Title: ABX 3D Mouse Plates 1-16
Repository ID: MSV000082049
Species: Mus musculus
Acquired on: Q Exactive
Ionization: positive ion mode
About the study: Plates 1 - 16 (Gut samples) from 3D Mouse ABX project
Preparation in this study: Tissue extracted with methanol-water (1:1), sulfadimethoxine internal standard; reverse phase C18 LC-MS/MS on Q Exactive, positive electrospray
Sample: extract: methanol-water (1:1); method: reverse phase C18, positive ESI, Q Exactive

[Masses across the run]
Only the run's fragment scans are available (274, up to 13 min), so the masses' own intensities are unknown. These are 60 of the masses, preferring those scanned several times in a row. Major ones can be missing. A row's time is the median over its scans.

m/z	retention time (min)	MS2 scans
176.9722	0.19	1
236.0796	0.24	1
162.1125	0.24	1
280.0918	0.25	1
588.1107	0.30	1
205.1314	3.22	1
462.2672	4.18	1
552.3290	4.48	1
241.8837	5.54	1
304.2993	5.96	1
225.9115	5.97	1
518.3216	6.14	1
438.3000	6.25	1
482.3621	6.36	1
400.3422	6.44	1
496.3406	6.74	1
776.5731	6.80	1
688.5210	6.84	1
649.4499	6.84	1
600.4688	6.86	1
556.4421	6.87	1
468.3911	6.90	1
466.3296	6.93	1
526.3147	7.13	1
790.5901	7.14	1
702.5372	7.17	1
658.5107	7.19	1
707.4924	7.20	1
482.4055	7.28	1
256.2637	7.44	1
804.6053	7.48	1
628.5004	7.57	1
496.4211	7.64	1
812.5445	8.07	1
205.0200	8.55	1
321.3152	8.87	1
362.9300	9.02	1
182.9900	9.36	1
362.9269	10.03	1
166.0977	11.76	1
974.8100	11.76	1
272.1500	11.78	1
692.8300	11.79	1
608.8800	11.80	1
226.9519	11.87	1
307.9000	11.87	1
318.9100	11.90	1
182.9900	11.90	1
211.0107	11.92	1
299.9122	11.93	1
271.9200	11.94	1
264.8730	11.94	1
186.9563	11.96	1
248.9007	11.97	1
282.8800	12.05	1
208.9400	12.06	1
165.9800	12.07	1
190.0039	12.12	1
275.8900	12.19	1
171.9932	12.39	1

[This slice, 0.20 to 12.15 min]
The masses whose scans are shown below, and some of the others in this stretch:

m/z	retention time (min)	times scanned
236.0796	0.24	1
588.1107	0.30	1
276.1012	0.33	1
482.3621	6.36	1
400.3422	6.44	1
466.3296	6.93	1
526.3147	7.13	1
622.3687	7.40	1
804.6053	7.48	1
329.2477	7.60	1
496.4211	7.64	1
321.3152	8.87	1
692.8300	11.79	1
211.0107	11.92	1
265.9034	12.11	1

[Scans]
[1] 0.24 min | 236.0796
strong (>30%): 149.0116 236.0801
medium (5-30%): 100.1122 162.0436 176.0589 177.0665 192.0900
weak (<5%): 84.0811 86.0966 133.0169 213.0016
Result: Best ion formula, uncertain: C9H15KN3O2+. Another ion of the same compound would help confirm this.
Peak assignments: m/z 86.0966 C5H12N+; m/z 100.1122 C6H14N+; m/z 149.0116 C5H6KN2O+; m/z 162.0436 C6H9KN3+; m/z 176.0589 C7H11KN3+; m/z 192.0900 C8H15KN3+; m/z 236.0801 precursor

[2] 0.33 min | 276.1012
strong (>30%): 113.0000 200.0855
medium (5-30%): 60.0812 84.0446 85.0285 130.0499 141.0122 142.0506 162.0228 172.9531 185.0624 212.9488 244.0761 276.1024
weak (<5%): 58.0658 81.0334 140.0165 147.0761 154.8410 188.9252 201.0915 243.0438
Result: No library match. No formula scored well. Precursor loses CH4O to 244.0761.

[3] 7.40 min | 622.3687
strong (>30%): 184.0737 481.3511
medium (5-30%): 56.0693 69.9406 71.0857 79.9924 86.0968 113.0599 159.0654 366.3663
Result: Best ion formula, uncertain: C30H57NO10P+. Likely class: Glycerophospholipids. A better scan would help confirm this.
Peak assignments: m/z 71.0857 C5H11+; m/z 86.0968 C5H12N+; m/z 113.0599 C6H9O2+; m/z 159.0654 C7H11O4+; m/z 184.0737 C5H15NO4P+; m/z 481.3511 C28H49O6+

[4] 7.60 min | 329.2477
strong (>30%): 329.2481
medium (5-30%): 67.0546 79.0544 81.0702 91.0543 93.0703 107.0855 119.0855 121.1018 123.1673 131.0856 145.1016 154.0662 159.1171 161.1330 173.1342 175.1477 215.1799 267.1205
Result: Tentatively the lipid FA 22:6 (C22H32O2, [M+H]+).
Peak assignments: m/z 67.0546 C5H7+; m/z 79.0544 C6H7+; m/z 81.0702 C6H9+; m/z 91.0543 C7H7+; m/z 93.0703 C7H9+; m/z 107.0855 C8H11+; m/z 119.0855 C9H11+; m/z 121.1018 C9H13+; m/z 131.0856 C10H11+; m/z 145.1016 C11H13+; m/z 159.1171 C12H15+; m/z 161.1330 C12H17+; m/z 175.1477 C13H19+; m/z 215.1799 C16H23+; m/z 329.2481 precursor

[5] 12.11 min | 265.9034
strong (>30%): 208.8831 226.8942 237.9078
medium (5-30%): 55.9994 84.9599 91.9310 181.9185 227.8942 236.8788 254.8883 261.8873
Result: Reads as inorganic or metal-containing ion.

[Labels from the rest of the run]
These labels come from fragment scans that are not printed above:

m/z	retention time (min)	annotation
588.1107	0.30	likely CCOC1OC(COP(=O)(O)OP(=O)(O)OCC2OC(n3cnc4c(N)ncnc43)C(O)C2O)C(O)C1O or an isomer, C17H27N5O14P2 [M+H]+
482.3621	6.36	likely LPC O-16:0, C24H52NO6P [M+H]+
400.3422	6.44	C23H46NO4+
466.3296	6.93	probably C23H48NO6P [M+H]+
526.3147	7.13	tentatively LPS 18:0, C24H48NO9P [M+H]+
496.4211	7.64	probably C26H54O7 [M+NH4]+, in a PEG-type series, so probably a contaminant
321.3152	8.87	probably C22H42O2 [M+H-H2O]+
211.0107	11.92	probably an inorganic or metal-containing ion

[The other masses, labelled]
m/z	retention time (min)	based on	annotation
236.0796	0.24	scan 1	tentatively C9H15KN3O2+
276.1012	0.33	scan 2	unknown
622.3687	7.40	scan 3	tentatively C30H57NO10P+
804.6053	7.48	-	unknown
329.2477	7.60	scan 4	tentatively FA 22:6, C22H32O2 [M+H]+
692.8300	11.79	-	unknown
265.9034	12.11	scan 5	probably an inorganic or metal-containing ion